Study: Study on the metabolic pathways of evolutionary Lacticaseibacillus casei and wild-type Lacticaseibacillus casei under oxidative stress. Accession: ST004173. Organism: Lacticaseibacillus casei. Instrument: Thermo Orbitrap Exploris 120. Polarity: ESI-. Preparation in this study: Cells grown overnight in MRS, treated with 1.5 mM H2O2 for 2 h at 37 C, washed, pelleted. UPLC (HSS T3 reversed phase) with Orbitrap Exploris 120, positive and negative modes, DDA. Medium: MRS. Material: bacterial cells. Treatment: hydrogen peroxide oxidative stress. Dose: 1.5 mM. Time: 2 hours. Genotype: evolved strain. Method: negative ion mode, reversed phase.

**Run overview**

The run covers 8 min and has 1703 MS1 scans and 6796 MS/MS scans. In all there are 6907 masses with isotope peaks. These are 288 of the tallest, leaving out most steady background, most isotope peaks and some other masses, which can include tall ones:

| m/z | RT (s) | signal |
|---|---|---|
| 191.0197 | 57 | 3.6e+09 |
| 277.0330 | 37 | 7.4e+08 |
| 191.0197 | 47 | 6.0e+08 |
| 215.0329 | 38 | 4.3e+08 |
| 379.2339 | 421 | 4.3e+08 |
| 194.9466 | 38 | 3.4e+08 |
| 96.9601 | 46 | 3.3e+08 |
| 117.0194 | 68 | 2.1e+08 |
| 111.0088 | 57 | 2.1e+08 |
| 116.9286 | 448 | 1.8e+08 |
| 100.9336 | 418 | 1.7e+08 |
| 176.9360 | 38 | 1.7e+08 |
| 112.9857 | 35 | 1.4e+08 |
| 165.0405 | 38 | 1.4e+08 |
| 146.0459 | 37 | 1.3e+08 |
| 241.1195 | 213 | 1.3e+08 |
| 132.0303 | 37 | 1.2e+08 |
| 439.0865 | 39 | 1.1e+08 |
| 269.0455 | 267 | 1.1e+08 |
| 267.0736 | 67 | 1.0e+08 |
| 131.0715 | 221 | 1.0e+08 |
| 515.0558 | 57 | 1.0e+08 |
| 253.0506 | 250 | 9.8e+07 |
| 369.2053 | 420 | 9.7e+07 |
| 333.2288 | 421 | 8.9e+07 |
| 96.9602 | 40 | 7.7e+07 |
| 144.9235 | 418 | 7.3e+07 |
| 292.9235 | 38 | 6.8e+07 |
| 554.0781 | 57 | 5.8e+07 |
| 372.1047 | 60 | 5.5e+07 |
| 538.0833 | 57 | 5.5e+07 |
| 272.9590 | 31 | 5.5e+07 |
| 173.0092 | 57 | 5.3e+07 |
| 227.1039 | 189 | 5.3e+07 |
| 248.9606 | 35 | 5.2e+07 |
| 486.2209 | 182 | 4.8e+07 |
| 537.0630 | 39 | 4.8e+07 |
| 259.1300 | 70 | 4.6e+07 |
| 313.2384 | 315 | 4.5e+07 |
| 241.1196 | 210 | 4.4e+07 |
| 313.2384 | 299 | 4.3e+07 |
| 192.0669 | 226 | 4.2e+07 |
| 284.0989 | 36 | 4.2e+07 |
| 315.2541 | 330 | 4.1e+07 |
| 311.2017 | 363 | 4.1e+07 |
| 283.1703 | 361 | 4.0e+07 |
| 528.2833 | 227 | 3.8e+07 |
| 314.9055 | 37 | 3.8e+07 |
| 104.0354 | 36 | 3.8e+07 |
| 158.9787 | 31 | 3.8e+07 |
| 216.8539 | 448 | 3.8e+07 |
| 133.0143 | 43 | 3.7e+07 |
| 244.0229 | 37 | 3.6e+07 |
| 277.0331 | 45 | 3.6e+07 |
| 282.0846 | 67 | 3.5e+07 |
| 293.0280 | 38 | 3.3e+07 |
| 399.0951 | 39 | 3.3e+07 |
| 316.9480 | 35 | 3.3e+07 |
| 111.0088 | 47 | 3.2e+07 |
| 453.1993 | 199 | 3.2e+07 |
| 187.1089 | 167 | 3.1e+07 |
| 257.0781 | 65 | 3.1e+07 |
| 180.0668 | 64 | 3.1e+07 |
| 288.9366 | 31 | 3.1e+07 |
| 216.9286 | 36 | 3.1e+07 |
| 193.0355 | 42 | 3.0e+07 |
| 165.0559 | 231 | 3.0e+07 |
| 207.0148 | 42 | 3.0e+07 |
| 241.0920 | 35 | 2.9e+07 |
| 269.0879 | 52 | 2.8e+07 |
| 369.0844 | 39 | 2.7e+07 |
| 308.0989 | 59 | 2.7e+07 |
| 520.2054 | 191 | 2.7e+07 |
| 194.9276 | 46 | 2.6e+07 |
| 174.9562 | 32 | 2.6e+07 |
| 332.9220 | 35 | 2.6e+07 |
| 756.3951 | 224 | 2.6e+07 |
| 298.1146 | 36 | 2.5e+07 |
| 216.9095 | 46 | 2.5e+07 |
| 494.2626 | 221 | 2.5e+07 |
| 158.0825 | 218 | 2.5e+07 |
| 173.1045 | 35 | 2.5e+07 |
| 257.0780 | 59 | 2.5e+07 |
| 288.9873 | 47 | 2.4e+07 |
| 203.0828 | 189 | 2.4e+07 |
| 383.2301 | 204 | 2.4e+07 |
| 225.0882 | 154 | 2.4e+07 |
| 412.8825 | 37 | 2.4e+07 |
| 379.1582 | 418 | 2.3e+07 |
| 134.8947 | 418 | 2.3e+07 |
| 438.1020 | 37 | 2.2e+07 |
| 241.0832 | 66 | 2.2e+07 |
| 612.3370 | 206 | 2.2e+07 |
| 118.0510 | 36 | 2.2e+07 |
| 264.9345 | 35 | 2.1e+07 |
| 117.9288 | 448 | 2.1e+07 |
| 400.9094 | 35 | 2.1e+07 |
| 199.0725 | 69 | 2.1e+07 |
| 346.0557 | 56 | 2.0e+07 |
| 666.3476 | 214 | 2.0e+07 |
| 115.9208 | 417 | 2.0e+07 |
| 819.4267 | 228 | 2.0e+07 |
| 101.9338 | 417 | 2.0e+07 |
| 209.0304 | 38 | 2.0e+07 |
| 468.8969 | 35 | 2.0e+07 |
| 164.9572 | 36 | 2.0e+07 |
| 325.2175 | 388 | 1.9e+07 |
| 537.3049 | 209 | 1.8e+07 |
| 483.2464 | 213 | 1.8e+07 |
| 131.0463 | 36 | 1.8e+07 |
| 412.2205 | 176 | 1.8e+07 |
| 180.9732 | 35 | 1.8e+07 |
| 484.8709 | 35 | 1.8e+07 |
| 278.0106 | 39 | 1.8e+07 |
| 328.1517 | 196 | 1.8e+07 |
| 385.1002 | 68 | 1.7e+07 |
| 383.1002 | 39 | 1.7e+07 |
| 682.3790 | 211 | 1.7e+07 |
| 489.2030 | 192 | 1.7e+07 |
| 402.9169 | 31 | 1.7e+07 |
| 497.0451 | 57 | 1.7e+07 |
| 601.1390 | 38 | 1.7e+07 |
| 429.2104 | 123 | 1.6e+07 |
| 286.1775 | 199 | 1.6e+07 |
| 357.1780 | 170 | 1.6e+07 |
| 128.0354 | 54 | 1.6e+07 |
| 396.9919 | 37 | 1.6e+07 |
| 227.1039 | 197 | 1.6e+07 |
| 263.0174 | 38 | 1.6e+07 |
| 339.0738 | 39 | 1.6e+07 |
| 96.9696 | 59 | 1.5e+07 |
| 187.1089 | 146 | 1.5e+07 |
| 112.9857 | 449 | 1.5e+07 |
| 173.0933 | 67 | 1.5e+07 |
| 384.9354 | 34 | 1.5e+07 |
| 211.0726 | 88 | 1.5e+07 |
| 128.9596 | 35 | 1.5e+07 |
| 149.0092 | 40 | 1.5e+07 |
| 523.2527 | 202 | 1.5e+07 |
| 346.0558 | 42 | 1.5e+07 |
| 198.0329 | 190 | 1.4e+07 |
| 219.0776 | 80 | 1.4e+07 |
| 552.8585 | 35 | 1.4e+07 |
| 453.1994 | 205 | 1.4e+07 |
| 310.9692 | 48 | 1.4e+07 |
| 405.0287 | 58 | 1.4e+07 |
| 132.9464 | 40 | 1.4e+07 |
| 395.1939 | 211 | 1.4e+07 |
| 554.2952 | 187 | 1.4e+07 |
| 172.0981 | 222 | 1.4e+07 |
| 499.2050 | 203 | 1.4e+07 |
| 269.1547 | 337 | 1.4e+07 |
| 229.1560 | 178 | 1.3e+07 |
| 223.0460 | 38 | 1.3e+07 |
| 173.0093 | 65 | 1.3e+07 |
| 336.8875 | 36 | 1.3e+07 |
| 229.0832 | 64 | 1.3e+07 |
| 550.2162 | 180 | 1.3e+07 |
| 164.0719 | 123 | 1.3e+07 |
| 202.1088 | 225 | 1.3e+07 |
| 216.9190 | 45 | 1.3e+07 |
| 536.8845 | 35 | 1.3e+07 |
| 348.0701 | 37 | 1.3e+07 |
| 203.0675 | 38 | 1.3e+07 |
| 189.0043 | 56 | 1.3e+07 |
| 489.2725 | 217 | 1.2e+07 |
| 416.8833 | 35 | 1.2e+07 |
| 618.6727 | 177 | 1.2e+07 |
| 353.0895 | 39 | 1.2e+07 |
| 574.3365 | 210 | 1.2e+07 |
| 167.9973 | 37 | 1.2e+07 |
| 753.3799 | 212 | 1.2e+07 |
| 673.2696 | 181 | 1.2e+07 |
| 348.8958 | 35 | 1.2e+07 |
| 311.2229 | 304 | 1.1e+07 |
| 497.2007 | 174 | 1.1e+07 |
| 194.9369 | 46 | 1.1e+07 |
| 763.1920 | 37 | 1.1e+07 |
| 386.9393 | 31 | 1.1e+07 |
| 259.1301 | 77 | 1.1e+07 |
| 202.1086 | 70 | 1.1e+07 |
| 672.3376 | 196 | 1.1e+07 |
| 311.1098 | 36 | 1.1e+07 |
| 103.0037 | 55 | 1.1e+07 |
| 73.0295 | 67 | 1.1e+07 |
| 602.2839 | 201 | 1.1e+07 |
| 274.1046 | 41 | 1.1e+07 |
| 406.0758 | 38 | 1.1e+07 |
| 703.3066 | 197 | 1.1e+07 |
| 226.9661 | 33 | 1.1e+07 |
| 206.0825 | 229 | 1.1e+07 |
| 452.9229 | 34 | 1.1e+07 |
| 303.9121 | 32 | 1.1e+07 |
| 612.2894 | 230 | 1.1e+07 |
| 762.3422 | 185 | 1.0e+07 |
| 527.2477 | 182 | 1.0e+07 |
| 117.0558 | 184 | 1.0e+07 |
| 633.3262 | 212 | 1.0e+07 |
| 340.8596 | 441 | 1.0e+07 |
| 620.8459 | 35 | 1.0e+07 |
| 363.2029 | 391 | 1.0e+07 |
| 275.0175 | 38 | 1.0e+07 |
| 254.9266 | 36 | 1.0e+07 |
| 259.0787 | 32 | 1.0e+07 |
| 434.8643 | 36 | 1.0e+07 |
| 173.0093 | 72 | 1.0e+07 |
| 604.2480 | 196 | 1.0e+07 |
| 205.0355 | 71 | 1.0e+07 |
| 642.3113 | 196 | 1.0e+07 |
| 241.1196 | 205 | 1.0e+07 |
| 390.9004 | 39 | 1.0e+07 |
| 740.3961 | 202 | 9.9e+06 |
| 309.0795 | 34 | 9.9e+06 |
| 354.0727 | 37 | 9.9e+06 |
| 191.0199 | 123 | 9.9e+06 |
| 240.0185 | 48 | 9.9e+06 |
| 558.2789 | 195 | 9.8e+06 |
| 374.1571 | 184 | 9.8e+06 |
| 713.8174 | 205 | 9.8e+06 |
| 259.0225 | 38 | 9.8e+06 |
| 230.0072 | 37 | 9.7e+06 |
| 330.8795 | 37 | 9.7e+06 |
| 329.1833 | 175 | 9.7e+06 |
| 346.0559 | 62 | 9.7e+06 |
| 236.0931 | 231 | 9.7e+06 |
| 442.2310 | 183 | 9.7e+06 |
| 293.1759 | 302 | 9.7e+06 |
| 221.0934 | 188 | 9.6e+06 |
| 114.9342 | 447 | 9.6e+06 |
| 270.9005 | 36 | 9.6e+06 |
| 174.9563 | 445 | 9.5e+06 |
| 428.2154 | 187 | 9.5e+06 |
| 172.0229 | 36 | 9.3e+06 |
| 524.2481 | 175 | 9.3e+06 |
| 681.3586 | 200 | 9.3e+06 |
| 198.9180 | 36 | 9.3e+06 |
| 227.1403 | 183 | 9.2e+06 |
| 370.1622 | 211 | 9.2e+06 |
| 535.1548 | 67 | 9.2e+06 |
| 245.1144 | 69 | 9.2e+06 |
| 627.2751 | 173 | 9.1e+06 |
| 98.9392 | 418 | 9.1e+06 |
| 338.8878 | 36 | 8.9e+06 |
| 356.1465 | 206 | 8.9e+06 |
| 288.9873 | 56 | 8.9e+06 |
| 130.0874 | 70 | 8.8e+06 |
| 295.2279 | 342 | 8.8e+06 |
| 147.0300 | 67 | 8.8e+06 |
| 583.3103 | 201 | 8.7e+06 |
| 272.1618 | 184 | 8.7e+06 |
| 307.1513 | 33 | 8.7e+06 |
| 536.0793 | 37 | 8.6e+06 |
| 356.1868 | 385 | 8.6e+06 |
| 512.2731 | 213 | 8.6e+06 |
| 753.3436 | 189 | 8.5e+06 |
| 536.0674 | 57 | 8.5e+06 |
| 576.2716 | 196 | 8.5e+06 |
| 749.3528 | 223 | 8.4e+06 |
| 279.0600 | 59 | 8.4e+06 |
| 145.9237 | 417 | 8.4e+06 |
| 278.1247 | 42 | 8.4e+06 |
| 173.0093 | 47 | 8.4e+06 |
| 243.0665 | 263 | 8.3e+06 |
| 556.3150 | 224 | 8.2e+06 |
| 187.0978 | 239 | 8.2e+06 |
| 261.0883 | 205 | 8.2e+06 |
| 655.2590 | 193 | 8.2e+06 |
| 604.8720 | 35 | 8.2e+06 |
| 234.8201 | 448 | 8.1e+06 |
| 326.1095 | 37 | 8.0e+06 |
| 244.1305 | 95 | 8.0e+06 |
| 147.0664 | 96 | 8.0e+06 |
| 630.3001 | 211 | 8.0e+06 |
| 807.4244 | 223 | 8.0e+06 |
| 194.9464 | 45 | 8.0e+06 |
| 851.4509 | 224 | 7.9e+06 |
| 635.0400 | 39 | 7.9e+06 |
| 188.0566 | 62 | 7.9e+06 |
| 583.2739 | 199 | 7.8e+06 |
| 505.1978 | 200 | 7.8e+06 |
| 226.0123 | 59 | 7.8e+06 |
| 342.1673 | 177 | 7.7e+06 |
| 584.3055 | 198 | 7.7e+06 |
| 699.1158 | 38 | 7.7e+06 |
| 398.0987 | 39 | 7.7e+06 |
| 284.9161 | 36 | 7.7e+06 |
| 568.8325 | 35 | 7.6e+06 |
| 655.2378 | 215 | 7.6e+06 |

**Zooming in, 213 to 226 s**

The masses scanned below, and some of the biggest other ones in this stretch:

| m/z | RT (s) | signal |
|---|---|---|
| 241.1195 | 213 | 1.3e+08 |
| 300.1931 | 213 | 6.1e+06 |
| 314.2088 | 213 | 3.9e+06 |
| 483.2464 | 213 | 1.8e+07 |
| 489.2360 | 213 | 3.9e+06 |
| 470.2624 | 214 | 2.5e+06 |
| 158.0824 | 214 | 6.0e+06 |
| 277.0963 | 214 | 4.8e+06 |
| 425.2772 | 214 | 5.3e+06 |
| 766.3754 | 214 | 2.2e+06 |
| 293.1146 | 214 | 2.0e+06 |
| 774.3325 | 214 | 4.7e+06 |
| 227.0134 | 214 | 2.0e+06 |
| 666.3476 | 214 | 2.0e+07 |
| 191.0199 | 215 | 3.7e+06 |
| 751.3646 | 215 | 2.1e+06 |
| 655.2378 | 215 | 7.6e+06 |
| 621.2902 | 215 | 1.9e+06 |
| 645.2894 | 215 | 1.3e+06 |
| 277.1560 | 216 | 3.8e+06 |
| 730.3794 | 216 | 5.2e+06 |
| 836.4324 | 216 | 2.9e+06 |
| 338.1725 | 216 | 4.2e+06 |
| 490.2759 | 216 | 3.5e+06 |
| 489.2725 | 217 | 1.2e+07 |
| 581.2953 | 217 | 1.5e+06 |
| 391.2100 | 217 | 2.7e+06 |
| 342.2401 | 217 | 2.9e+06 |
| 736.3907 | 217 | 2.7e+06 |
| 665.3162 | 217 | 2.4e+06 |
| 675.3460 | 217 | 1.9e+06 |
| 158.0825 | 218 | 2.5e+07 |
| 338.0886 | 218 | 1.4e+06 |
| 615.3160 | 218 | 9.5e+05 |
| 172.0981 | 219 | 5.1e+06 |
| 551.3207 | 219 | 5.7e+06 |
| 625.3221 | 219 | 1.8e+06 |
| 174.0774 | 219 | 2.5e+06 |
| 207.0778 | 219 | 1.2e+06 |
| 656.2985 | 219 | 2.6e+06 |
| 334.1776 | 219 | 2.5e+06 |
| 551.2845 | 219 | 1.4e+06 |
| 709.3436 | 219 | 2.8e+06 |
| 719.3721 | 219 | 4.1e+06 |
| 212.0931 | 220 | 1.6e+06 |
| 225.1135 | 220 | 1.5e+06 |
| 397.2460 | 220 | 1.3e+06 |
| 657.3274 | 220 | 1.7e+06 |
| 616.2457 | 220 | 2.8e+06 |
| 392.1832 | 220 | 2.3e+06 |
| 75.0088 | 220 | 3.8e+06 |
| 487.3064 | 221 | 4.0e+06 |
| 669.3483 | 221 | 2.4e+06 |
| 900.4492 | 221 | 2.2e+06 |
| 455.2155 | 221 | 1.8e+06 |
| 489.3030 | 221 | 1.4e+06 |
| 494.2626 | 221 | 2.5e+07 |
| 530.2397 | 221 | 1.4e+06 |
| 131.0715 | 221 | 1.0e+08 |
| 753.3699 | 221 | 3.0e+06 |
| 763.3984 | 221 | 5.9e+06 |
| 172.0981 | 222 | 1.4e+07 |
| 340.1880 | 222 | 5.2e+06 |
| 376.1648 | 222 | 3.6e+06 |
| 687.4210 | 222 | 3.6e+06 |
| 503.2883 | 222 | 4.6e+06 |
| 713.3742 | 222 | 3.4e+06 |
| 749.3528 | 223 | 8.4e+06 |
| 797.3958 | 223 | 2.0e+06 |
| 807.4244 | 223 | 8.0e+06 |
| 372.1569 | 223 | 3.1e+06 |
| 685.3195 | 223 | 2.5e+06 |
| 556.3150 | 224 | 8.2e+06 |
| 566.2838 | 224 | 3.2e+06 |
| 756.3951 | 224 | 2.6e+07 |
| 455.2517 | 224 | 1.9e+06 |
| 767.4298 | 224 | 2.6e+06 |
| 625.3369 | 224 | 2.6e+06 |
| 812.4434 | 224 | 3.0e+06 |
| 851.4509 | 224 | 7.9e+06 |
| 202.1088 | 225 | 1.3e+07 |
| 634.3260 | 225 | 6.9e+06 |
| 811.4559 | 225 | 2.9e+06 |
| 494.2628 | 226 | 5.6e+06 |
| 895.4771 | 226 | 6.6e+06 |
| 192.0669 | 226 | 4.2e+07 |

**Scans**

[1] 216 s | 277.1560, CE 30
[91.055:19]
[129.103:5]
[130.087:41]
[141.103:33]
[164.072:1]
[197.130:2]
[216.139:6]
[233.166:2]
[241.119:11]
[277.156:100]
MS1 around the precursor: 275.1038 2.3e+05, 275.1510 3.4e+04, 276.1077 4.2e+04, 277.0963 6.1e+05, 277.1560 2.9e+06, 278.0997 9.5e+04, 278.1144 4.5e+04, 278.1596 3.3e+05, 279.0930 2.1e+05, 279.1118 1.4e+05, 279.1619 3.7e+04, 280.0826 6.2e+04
Tentatively H-Phe-Leu-OH, CC(C)CC(NC(=O)C(N)Cc1ccccc1)C(=O)O or a related isomer (C15H22N2O3, [M-H]-). Likely class: Carboxylic acids and derivatives.
Structure candidates for C15H22N2O3 [M-H]-, most likely first: H-Phe-Leu-OH, CC(C)CC(NC(=O)C(N)Cc1ccccc1)C(=O)O: 0.18 | Phenylalanylisoleucine, CCC(C)C(NC(=O)C(N)Cc1ccccc1)C(=O)O: 0.12 | something else: 0.70
Annotated peaks: 91.055 C7H7- | 129.103 C6H13N2O- | 130.087 C6H12NO2- | 141.103 C7H13N2O- | 197.130 C10H17N2O2- loss of C5H4O | 216.139 C14H18NO- loss of CH3NO2 | 233.166 C14H21N2O- loss of CO2 | 277.156 C15H21N2O3- (precursor)

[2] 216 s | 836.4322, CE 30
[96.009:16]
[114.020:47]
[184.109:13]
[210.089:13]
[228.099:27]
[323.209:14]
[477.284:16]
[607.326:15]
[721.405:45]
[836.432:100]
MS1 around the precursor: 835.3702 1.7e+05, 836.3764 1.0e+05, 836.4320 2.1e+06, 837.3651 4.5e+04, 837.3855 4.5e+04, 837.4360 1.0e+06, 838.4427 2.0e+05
Tentatively CCC(C)C(NC(=O)C1CCCN1C(=O)CNC(=O)C1CCCN1C(=O)C(Cc1ccccc1)NC(=O)C1CCCN1)C(=O)N1CCCC1C(=O)NC(CC(N)=O)C(=O)O or a related isomer (C41H59N9O10, [M-H]-).
Structure candidates for C41H59N9O10 [M-H]-, most likely first: CCC(C)C(NC(=O)C1CCCN1C(=O)CNC(=O)C1CCCN1C(=O)C(Cc1ccccc1)NC(=O)C1CCCN1)C(=O)N1CCCC1C(=O)NC(CC(N)=O)C(=O)O: 0.27 | CC(C)CC(NC(=O)C1CCCN1C(=O)CNC(=O)C1CCCN1C(=O)C(Cc1ccccc1)NC(=O)C1CCCN1)C(=O)N1CCCC1C(=O)NC(CC(N)=O)C(=O)O (in silico): 0.05 | something else: 0.68
Annotated peaks: 96.009 C4H2NO2- | 114.020 C4H4NO3- | 184.109 C8H14N3O2- | 210.089 C9H12N3O3- | 228.099 C9H14N3O4- | 323.209 C16H27N4O3- | 477.284 C23H37N6O5- | 721.405 C37H53N8O7- | 836.432 C41H58N9O10- (precursor)

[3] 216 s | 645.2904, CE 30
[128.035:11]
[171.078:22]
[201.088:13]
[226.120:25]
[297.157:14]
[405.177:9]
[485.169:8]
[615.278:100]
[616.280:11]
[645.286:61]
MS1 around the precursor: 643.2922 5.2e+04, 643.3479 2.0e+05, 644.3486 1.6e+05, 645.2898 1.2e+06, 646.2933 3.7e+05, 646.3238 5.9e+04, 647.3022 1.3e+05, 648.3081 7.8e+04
Ion C30H41N6O10-, likely [M-H]- of C30H42N6O10; structure open.
Structure candidates for C30H42N6O10 [M-H]-, most likely first: CC(NC(=O)C(NC(=O)C1CCC(=O)N1)C(C)C)C(=O)NC(Cc1ccc(O)cc1)C(=O)N1CCCC1C(=O)NC(CO)C(=O)O (in silico): 0.18 | something else: 0.82
Annotated peaks: 128.035 C5H6NO3- | 171.078 C7H11N2O3- | 201.088 C8H13N2O4- | 226.120 C10H16N3O3- | 297.157 C13H21N4O4- | 485.169 C23H25N4O8- | 615.278 C29H39N6O9- loss of CH2O | 645.286 C30H41N6O10- (precursor)

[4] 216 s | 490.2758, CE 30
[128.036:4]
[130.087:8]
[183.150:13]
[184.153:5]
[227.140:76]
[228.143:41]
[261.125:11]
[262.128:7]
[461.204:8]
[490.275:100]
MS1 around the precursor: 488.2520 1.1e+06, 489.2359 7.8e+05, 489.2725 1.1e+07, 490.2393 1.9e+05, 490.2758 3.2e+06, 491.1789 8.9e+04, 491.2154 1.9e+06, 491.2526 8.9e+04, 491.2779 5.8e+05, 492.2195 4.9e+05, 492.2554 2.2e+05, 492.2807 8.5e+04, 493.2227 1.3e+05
Ion C25H37N4O6-, likely [M-H]- of C25H38N4O6; structure open. What was isolated is the M+1 isotope of that ion.

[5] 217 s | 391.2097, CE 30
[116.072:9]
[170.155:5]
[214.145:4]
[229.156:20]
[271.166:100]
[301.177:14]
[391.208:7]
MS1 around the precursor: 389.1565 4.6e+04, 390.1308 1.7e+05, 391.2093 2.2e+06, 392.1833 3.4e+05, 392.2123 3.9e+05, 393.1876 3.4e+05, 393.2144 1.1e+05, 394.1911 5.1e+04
Losses from the precursor: C6H10O5 to 229.156. Small ions: 170.155 C10H20NO-, 116.072 C5H10NO2-. Ranked ion formulas (unconfirmed): C17H31N2O8- 0.28.

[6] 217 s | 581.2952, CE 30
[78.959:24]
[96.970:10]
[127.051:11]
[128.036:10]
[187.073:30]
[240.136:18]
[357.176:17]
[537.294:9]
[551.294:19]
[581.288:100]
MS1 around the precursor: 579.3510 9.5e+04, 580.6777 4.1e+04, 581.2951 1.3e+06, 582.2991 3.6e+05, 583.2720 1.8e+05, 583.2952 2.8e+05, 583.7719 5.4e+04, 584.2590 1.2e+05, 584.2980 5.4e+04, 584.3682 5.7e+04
Small ions: 128.036 C5H6NO3-, 127.051 C5H7N2O2-.

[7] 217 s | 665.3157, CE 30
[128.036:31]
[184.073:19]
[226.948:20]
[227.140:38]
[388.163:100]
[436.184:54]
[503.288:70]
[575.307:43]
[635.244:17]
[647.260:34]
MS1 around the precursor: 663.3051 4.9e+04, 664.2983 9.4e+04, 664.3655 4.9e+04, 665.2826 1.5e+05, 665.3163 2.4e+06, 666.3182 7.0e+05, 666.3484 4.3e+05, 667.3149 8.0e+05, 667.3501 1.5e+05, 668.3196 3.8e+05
Tentative composition C28H44F3N6O9-. Another ion of the same compound would help confirm this.
Annotated peaks: 227.140 C11H19N2O3- | 388.163 C15H23FN5O6- | 436.184 C19H26N5O7- | 575.307 C27H42F3N4O6- loss of CH2N2O3

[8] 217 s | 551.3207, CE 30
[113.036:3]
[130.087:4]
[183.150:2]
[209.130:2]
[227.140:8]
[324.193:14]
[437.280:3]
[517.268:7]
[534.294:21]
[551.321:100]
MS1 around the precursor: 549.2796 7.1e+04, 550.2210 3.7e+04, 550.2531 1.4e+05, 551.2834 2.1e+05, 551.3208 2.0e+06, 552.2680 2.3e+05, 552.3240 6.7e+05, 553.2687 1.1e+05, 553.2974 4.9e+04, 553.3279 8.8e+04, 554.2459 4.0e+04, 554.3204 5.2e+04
Tentatively CCC(C)C(NC(=O)C(N)CC(N)=O)C(=O)N1CCCC1C(=O)N1CCCC1C(=O)NC(CC(C)C)C(=O)O or a related isomer (C26H44N6O7, [M-H]-). Likely class: Polypeptides.
Structure candidates for C26H44N6O7 [M-H]-, most likely first: CCC(C)C(NC(=O)C(N)CC(N)=O)C(=O)N1CCCC1C(=O)N1CCCC1C(=O)NC(CC(C)C)C(=O)O: 0.10 | something else: 0.90
Annotated peaks: 113.036 C4H5N2O2- | 130.087 C6H12NO2- | 183.150 C10H19N2O- | 209.130 C11H17N2O2- | 227.140 C11H19N2O3- | 324.193 C16H26N3O4- | 437.280 C25H35N5O2-• | 534.294 C26H40N5O7- loss of NH3 | 551.321 C26H43N6O7- (precursor)

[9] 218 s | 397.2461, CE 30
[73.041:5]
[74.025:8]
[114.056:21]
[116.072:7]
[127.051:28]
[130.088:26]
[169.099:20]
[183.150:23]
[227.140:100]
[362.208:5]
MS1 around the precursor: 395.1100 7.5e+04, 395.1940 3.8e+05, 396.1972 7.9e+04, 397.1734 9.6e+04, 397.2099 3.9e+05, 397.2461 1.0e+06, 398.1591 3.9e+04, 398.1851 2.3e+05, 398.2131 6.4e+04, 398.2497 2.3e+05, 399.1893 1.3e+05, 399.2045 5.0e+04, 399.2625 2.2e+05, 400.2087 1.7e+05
Ranked ion formulas (unconfirmed): C19H33N4O5- 0.67. If right, neutral C19H34N4O5, [M-H]-. Assuming C19H33N4O5-: fragments: 362.208 C19H28N3O4-, 227.140 C11H19N2O3-, 183.150 C10H19N2O-, 169.099 C8H13N2O2-, 130.088 C6H12NO2-, 127.051 C5H7N2O2-, 116.072 C5H10NO2-, 114.056 C5H8NO2-, 74.025 C2H4NO2-, 73.041 C2H5N2O-.

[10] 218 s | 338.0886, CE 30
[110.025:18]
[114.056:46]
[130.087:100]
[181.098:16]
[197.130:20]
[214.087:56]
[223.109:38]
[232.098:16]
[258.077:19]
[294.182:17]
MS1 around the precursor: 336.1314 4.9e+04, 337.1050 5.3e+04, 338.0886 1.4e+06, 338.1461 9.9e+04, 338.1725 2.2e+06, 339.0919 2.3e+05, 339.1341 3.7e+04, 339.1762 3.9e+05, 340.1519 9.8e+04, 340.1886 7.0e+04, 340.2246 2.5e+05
Composition C15H16NO8-; not identified further. The spectrum may be mixed.

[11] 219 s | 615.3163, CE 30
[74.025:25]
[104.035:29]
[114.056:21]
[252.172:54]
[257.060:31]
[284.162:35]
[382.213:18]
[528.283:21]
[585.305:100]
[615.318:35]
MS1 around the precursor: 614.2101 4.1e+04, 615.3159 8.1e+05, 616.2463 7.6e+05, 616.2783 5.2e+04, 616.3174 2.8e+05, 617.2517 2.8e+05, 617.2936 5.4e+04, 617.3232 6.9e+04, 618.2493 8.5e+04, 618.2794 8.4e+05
Losses from the precursor: CH2O to 585.305. Small ions: 114.056 C5H8NO2-, 104.035 C3H6NO3-, 74.025 C2H4NO2-. Commonly read as 74.025 (glycinate), though other structures fit.

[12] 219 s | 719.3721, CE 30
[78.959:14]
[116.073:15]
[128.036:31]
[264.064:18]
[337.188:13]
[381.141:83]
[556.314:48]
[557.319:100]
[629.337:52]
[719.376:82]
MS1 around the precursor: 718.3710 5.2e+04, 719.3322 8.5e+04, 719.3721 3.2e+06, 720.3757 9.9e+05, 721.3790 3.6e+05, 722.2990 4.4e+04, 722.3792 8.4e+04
Losses from the precursor: C6H10O5 to 557.319. Small ions: 128.036 C5H6NO3-.

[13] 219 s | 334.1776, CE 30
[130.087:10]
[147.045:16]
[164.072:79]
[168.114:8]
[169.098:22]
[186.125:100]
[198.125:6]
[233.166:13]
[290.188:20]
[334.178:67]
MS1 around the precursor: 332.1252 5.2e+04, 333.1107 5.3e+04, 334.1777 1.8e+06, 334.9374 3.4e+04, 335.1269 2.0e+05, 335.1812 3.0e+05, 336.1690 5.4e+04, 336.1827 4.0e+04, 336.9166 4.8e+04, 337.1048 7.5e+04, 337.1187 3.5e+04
Composition C17H24N3O4-; not identified further.
Annotated peaks: 130.087 C6H12NO2- | 147.045 C9H7O2- | 164.072 C9H10NO2- | 168.114 C8H14N3O- | 169.098 C8H13N2O2- | 186.125 C8H16N3O2- | 198.125 C9H16N3O2- | 233.166 C14H21N2O- | 290.188 C16H24N3O2- loss of CO2 | 334.178 C17H24N3O4- (precursor)

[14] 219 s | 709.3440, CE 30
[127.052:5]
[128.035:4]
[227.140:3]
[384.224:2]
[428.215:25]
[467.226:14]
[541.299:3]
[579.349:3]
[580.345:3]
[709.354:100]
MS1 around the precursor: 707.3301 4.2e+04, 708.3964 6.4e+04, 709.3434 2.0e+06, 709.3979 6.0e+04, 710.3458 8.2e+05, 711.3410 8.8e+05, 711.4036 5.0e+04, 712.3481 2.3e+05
Small ions: 128.035 C5H6NO3-, 127.052 C5H7N2O2-.

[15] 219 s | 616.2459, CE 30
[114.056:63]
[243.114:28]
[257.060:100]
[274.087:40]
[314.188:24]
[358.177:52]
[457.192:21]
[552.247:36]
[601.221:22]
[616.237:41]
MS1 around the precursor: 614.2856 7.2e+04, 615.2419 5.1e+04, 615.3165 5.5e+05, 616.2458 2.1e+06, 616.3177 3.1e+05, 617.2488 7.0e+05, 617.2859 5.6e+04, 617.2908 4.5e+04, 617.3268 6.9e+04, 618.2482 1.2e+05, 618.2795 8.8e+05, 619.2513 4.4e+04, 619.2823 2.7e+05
Ion C29H38N5O8S-, likely [M-H]- of C29H39N5O8S; structure open.
Structure candidates for C29H39N5O8S [M-H]-, most likely first: CS(=O)CCC(NC(=O)C1CCC(=O)N1)C(=O)N1CCCC1C(=O)NC(Cc1ccccc1)C(=O)N1CCCC1C(=O)O (in silico): 0.17 | something else: 0.83
Annotated peaks: 114.056 C5H8NO2- | 457.192 C23H29N4O4S- | 552.247 C28H34N5O7- loss of CH4OS | 601.221 C28H35N5O8S-•

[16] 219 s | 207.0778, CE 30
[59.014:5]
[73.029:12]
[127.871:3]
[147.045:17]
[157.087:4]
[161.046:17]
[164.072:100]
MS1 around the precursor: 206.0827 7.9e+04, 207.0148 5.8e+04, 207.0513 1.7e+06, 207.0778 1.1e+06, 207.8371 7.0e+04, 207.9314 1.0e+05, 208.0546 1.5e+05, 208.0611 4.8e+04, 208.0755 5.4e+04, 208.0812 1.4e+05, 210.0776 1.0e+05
Tentatively N-carbamoylphenylalanine, NC(=O)NC(Cc1ccccc1)C(=O)O (C10H12N2O3, [M-H]-). The spectrum may be mixed.
Structure candidates for C10H12N2O3 [M-H]-, most likely first: N-carbamoylphenylalanine, NC(=O)NC(Cc1ccccc1)C(=O)O: 0.68 | something else: 0.32
Annotated peaks: 59.014 C2H3O2- | 73.029 C3H5O2- | 147.045 C9H7O2- loss of CH4N2O | 164.072 C9H10NO2- loss of HNCO

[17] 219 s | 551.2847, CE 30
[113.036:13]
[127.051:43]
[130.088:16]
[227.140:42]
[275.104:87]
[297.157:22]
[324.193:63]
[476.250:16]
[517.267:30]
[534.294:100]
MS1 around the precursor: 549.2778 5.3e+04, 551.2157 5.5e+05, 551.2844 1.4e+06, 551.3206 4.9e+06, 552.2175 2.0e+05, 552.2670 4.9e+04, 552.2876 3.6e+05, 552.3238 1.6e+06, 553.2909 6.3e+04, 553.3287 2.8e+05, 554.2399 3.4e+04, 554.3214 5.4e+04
Ion C25H39N6O8-, likely [M-H]- of C25H40N6O8; structure open. This scan alone may not settle the call. The spectrum may be mixed.
Annotated peaks: 113.036 C4H5N2O2- | 127.051 C5H7N2O2- | 130.088 C6H12NO2- | 227.140 C11H19N2O3- | 275.104 C14H15N2O4- | 297.157 C13H21N4O4- | 324.193 C16H26N3O4- | 476.250 C23H34N5O6- loss of C2H5NO2

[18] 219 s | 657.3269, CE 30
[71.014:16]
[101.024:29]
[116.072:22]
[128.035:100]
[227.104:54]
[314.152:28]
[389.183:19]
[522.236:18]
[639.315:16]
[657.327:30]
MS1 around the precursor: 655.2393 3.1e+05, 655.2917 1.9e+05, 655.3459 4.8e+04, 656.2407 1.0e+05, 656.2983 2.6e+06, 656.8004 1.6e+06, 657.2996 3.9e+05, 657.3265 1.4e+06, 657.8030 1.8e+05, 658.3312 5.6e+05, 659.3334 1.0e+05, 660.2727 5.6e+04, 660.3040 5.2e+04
Ion C32H45N6O9-, likely [M-H]- of C32H46N6O9; structure open.
Annotated peaks: 71.014 C3H3O2- | 101.024 C4H5O3- | 116.072 C5H10NO2- | 128.035 C5H6NO3- | 227.104 C10H15N2O4- | 314.152 C17H20N3O3- | 389.183 C19H25N4O5- | 522.236 C27H32N5O6- | 639.315 C32H43N6O8- loss of H2O | 657.327 C32H45N6O9- (precursor)

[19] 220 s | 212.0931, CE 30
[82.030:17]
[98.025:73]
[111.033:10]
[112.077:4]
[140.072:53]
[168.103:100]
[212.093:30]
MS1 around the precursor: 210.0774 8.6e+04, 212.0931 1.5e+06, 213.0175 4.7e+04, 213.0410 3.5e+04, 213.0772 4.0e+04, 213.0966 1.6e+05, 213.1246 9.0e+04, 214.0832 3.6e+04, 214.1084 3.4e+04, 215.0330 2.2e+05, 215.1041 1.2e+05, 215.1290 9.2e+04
Composition C10H14NO4-; not identified further.
Annotated peaks: 82.030 C4H4NO- | 98.025 C4H4NO2- | 112.077 C6H10NO- | 140.072 C7H10NO2- loss of C3H4O2 | 168.103 C9H14NO2- loss of CO2 | 212.093 C10H14NO4- (precursor)

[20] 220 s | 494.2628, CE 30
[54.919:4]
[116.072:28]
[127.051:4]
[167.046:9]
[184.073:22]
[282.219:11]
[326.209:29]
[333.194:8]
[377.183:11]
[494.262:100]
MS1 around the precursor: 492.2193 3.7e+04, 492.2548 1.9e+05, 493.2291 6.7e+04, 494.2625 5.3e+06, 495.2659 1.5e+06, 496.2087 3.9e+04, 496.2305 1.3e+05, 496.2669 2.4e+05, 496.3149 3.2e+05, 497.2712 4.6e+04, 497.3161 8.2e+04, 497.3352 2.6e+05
Ion C23H36N5O7-, likely [M-H]- of C23H37N5O7; structure open. Likely class: Polypeptides.
Annotated peaks: 116.072 C5H10NO2- | 127.051 C5H7N2O2- | 167.046 C7H7N2O3- | 184.073 C7H10N3O3- | 282.219 C15H28N3O2- | 326.209 C16H28N3O4- | 333.194 C17H25N4O3- | 377.183 C18H25N4O5- | 494.262 C23H36N5O7- (precursor)

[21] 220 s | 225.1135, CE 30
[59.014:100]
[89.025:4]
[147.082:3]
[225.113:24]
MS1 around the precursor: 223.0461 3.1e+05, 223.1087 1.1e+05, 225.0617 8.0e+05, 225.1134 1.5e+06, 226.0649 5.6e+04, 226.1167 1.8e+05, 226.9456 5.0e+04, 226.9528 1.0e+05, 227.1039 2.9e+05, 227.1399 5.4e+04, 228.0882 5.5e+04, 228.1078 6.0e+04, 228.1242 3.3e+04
Ion C12H17O4-, likely [M-H]- of C12H18O4; structure open.
Structure candidates for C12H18O4 [M-H]-, most likely first: 12-hydroxyjasmonic acid, O=C(O)CC1CCC(=O)C1CC=CCCO: 0.42 | 4'-hydroxyjasmonic acid, CC(O)C=CCC1C(=O)CCC1CC(=O)O: 0.06 | something else: 0.52
Annotated peaks: 59.014 C2H3O2- | 225.113 C12H17O4- (precursor)

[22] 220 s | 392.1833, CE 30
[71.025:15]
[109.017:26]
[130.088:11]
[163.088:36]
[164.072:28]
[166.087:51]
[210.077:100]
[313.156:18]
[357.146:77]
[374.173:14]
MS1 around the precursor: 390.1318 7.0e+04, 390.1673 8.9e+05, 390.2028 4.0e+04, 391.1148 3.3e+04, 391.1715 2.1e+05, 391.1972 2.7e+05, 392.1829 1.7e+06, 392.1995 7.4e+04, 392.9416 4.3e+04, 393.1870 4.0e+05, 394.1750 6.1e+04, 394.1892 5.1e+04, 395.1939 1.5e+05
Ion C19H26N3O6-, likely [M-H]- of C19H27N3O6; structure open.
Structure candidates for C19H27N3O6 [M-H]-, most likely first: Phe-Asp-Ile, CCC(C)C(NC(=O)C(CC(=O)O)NC(=O)C(N)Cc1ccccc1)C(=O)O: 0.09 | Phe-Asp-Leu, CC(C)CC(NC(=O)C(CC(=O)O)NC(=O)C(N)Cc1ccccc1)C(=O)O: 0.03 | something else: 0.88
Annotated peaks: 71.025 C2H3N2O- | 109.017 C5H3NO2-• | 130.088 C6H12NO2- | 163.088 C9H11N2O- | 164.072 C9H10NO2- | 166.087 C9H12NO2- | 210.077 C10H12NO4- | 313.156 C18H21N2O3- loss of CH5NO3 | 357.146 C19H21N2O5- loss of H2O + NH3 | 374.173 C19H24N3O5- loss of H2O

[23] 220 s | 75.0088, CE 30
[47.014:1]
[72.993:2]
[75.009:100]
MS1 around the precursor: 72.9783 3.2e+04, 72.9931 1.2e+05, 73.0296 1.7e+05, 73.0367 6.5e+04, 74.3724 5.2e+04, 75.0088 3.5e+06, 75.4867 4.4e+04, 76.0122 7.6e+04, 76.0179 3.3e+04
Composition C2H3O3-; not identified further. Possibly formed in the source.

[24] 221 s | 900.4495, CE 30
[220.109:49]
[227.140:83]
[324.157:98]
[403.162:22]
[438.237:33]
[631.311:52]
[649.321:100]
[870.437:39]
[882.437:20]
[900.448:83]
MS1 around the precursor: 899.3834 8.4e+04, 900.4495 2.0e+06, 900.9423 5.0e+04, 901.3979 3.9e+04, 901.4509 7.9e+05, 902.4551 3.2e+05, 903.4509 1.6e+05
Ion C42H62N9O13-, likely [M-H]- of C42H63N9O13; structure open.
Annotated peaks: 220.109 C11H14N3O2- | 227.140 C11H19N2O3- | 324.157 C15H22N3O5- | 438.237 C21H28N9O2- | 649.321 C30H45N6O10- | 870.437 C41H60N9O12- loss of CH2O | 882.437 C42H60N9O12- loss of H2O | 900.448 C42H62N9O13- (precursor)

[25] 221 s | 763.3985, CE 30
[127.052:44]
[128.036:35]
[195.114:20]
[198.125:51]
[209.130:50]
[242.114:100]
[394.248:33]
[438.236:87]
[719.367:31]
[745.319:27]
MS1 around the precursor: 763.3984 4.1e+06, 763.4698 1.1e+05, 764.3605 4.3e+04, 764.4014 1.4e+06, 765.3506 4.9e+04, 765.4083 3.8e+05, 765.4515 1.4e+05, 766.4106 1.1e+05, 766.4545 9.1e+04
Tentative composition C35H55N8O11-.
Annotated peaks: 127.052 C5H7N2O2- | 128.036 C5H6NO3- | 195.114 C10H15N2O2- | 198.125 C9H16N3O2- | 209.130 C11H17N2O2- | 242.114 C10H16N3O4-

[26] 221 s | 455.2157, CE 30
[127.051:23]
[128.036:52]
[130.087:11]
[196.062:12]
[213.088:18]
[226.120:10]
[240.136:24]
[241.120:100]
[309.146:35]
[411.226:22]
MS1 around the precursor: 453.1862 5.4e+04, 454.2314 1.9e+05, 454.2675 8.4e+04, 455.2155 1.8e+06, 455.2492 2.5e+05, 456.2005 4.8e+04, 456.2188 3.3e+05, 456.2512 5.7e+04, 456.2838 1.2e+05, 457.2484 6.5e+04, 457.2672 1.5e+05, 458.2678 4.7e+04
Tentative composition C20H31N4O8-.
Annotated peaks: 127.051 C5H7N2O2- | 128.036 C5H6NO3- | 130.087 C6H12NO2- | 196.062 C9H10NO4- | 213.088 C9H13N2O4- | 226.120 C10H16N3O3- | 240.136 C11H18N3O3- | 241.120 C11H17N2O4- | 309.146 C15H21N2O5- | 411.226 C19H31N4O6- loss of CO2

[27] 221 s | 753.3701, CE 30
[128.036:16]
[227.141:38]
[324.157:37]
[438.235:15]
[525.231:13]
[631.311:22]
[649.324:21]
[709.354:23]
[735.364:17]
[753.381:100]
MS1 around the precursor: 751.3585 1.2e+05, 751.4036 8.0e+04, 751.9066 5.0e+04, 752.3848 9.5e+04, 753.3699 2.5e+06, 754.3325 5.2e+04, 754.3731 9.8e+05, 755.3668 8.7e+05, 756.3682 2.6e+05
Small ions: 128.036 C5H6NO3-. Ranked ion formulas (unconfirmed): C32H58N4O14P- 0.08.

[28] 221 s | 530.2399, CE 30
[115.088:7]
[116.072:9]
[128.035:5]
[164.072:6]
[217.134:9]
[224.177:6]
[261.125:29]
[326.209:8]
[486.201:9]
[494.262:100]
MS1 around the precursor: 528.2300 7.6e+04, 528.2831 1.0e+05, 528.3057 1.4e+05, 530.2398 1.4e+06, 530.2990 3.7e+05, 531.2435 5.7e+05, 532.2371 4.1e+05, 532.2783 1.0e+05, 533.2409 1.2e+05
Comes out with scan 20, and together they fit one molecule, C23H37N5O7, as [M-H]- there and [M+Cl]- here. The ion is then C23H37ClN5O7-.
Annotated peaks: 115.088 C5H11N2O- | 116.072 C5H10NO2- | 128.035 C5H6NO3- | 164.072 C9H10NO2- | 217.134 C13H17N2O- | 224.177 C12H22N3O- | 261.125 C14H17N2O3- | 326.209 C16H28N3O4- | 486.201 C22H33ClN3O7- loss of CH4N2 | 494.262 C23H36N5O7- loss of HCl

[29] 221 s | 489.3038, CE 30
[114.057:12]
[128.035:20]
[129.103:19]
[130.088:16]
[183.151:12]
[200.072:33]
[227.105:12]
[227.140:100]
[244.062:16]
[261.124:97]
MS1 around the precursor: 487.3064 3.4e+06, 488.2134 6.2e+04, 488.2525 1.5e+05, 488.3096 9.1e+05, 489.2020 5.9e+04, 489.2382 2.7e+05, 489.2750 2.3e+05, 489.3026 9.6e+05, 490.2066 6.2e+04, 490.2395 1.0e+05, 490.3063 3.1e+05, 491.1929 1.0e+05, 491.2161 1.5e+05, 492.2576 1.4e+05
Small ions: 130.088 C6H12NO2-, 129.103 C6H13N2O-, 128.035 C5H6NO3-, 114.057 C5H8NO2-.

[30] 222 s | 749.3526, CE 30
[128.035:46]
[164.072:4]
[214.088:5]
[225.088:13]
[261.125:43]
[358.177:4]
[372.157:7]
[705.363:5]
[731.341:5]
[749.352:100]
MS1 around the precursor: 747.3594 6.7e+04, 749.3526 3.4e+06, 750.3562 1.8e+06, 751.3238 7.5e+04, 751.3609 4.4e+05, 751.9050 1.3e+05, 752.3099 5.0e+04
Ion C38H49N6O10-, likely [M-H]- of C38H50N6O10; structure open.
Structure candidates for C38H50N6O10 [M-H]-, most likely first: CC(C)C(NC(=O)C1CCCN1C(=O)C(N)Cc1ccc(O)cc1)C(=O)NC(CCC(=O)O)C(=O)N1CCCC1C(=O)NC(Cc1ccccc1)C(=O)O: 0.47 | CC(C)C(NC(=O)C(N)Cc1ccc(O)cc1)C(=O)N1CCCC1C(=O)NC(CCC(=O)O)C(=O)N1CCCC1C(=O)NC(Cc1ccccc1)C(=O)O: 0.10 | something else: 0.43
Annotated peaks: 128.035 C5H6NO3- | 164.072 C9H10NO2- | 214.088 C13H12NO2- | 225.088 C10H13N2O4- | 261.125 C14H17N2O3- | 358.177 C19H24N3O4- | 372.157 C19H22N3O5- | 705.363 C37H49N6O8- loss of CO2 | 731.341 C38H47N6O9- loss of H2O | 749.352 C38H49N6O10- (precursor)

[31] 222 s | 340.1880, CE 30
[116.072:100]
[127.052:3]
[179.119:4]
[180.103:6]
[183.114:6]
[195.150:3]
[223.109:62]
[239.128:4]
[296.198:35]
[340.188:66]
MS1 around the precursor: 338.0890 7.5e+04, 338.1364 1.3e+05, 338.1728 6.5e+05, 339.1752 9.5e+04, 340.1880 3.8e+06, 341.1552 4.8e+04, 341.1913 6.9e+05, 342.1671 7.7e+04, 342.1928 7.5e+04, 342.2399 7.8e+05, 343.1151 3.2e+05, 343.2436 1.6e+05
Composition C16H26N3O5-; not identified further.
Annotated peaks: 116.072 C5H10NO2- | 179.119 C10H15N2O- | 180.103 C10H14NO2- | 183.114 C9H15N2O2- | 223.109 C11H15N2O3- | 296.198 C15H26N3O3- loss of CO2 | 340.188 C16H26N3O5- (precursor)

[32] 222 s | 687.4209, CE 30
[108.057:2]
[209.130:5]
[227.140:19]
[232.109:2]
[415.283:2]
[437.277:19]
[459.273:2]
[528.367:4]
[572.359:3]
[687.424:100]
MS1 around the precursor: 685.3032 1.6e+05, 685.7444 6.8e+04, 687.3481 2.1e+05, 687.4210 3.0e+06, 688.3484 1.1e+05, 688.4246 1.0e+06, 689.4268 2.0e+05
Tentatively CC(C)CC(NC(=O)C1CCCN1C(=O)C(CC(C)C)NC(=O)C1CCCN1C(=O)C(CC(C)C)NC(=O)C(N)Cc1cnc[nH]1)C(=O)O or a related isomer (C34H56N8O7, [M-H]-).
Annotated peaks: 108.057 C5H6N3- | 209.130 C11H17N2O2- | 227.140 C11H19N2O3- | 232.109 C12H14N3O2- | 459.273 C23H35N6O4- | 687.424 C34H55N8O7- (precursor)

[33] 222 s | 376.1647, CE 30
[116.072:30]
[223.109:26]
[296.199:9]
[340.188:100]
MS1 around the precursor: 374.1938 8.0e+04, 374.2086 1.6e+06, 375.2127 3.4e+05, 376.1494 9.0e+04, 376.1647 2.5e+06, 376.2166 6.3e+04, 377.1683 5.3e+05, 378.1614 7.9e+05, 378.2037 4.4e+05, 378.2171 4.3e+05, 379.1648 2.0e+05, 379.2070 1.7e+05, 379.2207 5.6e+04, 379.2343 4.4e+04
Tentative composition C16H27ClN3O5-.
Structure candidates for C16H27N3O5 [M+Cl]-, most likely first: CCC(C)C(NC(=O)C1CCC(=O)N1)C(=O)NC(C(=O)O)C(C)C (in silico): 0.10 | CC(C)CC(NC(=O)C1CCC(=O)N1)C(=O)NC(C(=O)O)C(C)C (in silico): 0.03 | something else: 0.87
Annotated peaks: 116.072 C5H10NO2- | 223.109 C11H15N2O3- | 296.199 C15H26N3O3- loss of CHClO2 | 340.188 C16H26N3O5- loss of HCl

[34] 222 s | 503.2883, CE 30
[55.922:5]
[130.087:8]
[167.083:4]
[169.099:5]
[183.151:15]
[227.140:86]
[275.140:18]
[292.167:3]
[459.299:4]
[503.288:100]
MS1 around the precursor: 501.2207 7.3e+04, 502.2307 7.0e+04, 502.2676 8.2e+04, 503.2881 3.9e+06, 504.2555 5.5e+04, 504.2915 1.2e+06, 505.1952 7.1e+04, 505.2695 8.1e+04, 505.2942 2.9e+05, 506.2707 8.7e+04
Composition C26H39N4O6-; not identified further.
Annotated peaks: 130.087 C6H12NO2- | 167.083 C8H11N2O2- | 169.099 C8H13N2O2- | 183.151 C10H19N2O- | 227.140 C11H19N2O3- | 275.140 C15H19N2O3- | 459.299 C25H39N4O4- loss of CO2 | 503.288 C26H39N4O6- (precursor)

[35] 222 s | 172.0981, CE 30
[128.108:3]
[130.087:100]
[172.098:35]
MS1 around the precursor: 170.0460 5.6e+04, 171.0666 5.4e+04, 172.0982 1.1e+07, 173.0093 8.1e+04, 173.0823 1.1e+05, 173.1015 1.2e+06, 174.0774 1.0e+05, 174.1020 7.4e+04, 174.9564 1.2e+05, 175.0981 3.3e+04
Tentatively N-acetyl-l-leucine, CC(=O)NC(CC(C)C)C(=O)O or a related isomer (C8H15NO3, [M-H]-). Likely class: Carboxylic acids and derivatives.
Annotated peaks: 130.087 C6H12NO2- loss of C2H2O | 172.098 C8H14NO3- (precursor)

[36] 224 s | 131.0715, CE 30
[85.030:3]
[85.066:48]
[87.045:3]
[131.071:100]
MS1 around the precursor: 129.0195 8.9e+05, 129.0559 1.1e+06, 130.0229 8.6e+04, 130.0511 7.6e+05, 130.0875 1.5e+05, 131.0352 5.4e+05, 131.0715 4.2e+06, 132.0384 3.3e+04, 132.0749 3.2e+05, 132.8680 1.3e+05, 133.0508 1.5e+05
Composition C6H11O3-; not identified further.
Annotated peaks: 85.030 C4H5O2- loss of C2H6O | 85.066 C5H9O- loss of CH2O2 | 87.045 C4H7O2- loss of C2H4O | 131.071 C6H11O3- (precursor)

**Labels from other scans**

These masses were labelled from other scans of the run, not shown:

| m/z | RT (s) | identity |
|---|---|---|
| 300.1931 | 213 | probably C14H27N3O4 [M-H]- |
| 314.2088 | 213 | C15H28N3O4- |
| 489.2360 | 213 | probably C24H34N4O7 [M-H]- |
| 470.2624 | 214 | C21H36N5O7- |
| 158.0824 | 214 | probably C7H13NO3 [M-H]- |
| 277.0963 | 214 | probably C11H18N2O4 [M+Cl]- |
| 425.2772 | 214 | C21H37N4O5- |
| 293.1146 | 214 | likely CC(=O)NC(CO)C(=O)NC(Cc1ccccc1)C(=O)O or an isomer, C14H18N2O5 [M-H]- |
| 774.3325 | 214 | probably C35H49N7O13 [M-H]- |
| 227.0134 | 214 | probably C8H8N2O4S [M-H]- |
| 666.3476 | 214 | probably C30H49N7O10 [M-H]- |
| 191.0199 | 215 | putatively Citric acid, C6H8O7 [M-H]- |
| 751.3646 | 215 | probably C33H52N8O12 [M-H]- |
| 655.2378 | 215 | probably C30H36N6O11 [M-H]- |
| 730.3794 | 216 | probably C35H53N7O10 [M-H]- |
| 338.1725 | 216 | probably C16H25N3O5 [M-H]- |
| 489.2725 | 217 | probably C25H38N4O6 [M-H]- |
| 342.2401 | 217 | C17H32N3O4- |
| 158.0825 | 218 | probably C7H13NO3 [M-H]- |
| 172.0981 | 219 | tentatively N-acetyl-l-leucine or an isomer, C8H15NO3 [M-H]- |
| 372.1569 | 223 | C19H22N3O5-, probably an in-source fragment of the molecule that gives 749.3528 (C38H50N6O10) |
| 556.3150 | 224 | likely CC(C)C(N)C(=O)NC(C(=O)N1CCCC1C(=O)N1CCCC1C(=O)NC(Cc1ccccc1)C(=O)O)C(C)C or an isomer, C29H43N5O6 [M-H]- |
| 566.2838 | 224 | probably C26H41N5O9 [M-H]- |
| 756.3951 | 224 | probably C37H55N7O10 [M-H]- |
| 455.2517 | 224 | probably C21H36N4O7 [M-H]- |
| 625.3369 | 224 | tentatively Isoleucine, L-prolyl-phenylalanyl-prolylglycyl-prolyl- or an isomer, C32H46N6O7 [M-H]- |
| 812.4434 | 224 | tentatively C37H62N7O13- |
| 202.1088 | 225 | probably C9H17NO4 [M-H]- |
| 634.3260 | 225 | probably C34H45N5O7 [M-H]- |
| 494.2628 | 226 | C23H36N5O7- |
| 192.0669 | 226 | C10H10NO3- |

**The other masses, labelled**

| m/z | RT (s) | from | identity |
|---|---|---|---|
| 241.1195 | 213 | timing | probably [M-H]- of the molecule that gives 277.0963 (C11H18N2O4) |
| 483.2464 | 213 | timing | probably [2M-H]- of the molecule that gives 277.0963 (C11H18N2O4) |
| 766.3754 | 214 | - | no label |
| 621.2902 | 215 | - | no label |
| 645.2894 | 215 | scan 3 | probably C30H42N6O10 [M-H]- |
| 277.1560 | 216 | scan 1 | tentatively H-Phe-Leu-OH or an isomer, C15H22N2O3 [M-H]- |
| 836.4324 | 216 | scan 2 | tentatively CCC(C)C(NC(=O)C1CCCN1C(=O)CNC(=O)C1CCCN1C(=O)C(Cc1ccccc1)NC(=O)C1CCCN1)C(=O)N1CCCC1C(=O)NC(CC(N)=O)C(=O)O or an isomer, C41H59N9O10 [M-H]- |
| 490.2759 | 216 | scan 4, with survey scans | probably an isotope peak of 489.2725 |
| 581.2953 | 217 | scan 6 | no label |
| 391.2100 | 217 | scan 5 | no label |
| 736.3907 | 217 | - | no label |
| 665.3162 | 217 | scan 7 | tentatively C28H44F3N6O9- |
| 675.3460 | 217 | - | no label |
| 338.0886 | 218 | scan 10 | probably C15H16NO8- (the spectrum may be mixed) |
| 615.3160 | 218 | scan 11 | no label |
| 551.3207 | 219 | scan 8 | tentatively CCC(C)C(NC(=O)C(N)CC(N)=O)C(=O)N1CCCC1C(=O)N1CCCC1C(=O)NC(CC(C)C)C(=O)O or an isomer, C26H44N6O7 [M-H]- |
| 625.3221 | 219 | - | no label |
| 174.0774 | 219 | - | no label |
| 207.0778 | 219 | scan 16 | tentatively N-carbamoylphenylalanine, C10H12N2O3 [M-H]- (the spectrum may be mixed) |
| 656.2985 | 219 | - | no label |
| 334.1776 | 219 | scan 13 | C17H24N3O4- |
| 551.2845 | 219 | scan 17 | probably C25H40N6O8 [M-H]- (the spectrum may be mixed) |
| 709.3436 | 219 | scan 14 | no label |
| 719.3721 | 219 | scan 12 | no label |
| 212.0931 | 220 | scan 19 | C10H14NO4- |
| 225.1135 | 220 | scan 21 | probably C12H18O4 [M-H]- |
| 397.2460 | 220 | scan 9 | no label |
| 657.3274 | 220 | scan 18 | probably C32H46N6O9 [M-H]- |
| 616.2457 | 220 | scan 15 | probably C29H39N5O8S [M-H]- |
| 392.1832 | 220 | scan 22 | probably C19H27N3O6 [M-H]- |
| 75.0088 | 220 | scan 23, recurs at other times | probably C2H3O3- (perhaps background, or a peak's tail) |
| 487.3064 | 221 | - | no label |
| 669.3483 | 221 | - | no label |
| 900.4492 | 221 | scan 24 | probably C42H63N9O13 [M-H]- |
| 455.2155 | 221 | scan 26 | tentatively C20H31N4O8- |
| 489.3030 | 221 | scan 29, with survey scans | probably an isotope peak of 487.3064 |
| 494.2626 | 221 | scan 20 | probably C23H37N5O7 [M-H]- |
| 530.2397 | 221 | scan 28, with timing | probably [M+Cl]- of the molecule that gives 494.2626 (C23H37N5O7) |
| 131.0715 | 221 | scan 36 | C6H11O3- |
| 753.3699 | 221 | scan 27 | no label |
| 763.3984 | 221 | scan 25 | tentatively C35H55N8O11- |
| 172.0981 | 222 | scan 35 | tentatively N-acetyl-l-leucine or an isomer, C8H15NO3 [M-H]- |
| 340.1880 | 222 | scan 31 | C16H26N3O5- |
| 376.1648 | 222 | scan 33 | tentatively C16H27ClN3O5- |
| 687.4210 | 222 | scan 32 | tentatively CC(C)CC(NC(=O)C1CCCN1C(=O)C(CC(C)C)NC(=O)C1CCCN1C(=O)C(CC(C)C)NC(=O)C(N)Cc1cnc[nH]1)C(=O)O or an isomer, C34H56N8O7 [M-H]- |
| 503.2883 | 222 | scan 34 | C26H39N4O6- |
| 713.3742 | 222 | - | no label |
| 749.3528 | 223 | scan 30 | probably C38H50N6O10 [M-H]- |
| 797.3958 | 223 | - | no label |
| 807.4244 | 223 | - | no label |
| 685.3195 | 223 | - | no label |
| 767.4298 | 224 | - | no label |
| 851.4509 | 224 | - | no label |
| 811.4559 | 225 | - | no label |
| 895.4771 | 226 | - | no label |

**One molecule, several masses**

- At 214 s, 3 masses probably come from one molecule, C11H18N2O4: 277.0963 [M+Cl]-, 241.1195 [M-H]- and 483.2464 [2M-H]-.
- At 221 s, 2 masses probably come from one molecule, C23H37N5O7: 494.2626 [M-H]- and 530.2397 [M+Cl]-.
- At 223 s, 2 masses probably come from one molecule, C38H50N6O10: 749.3528 [M-H]- and 372.1569 fragment.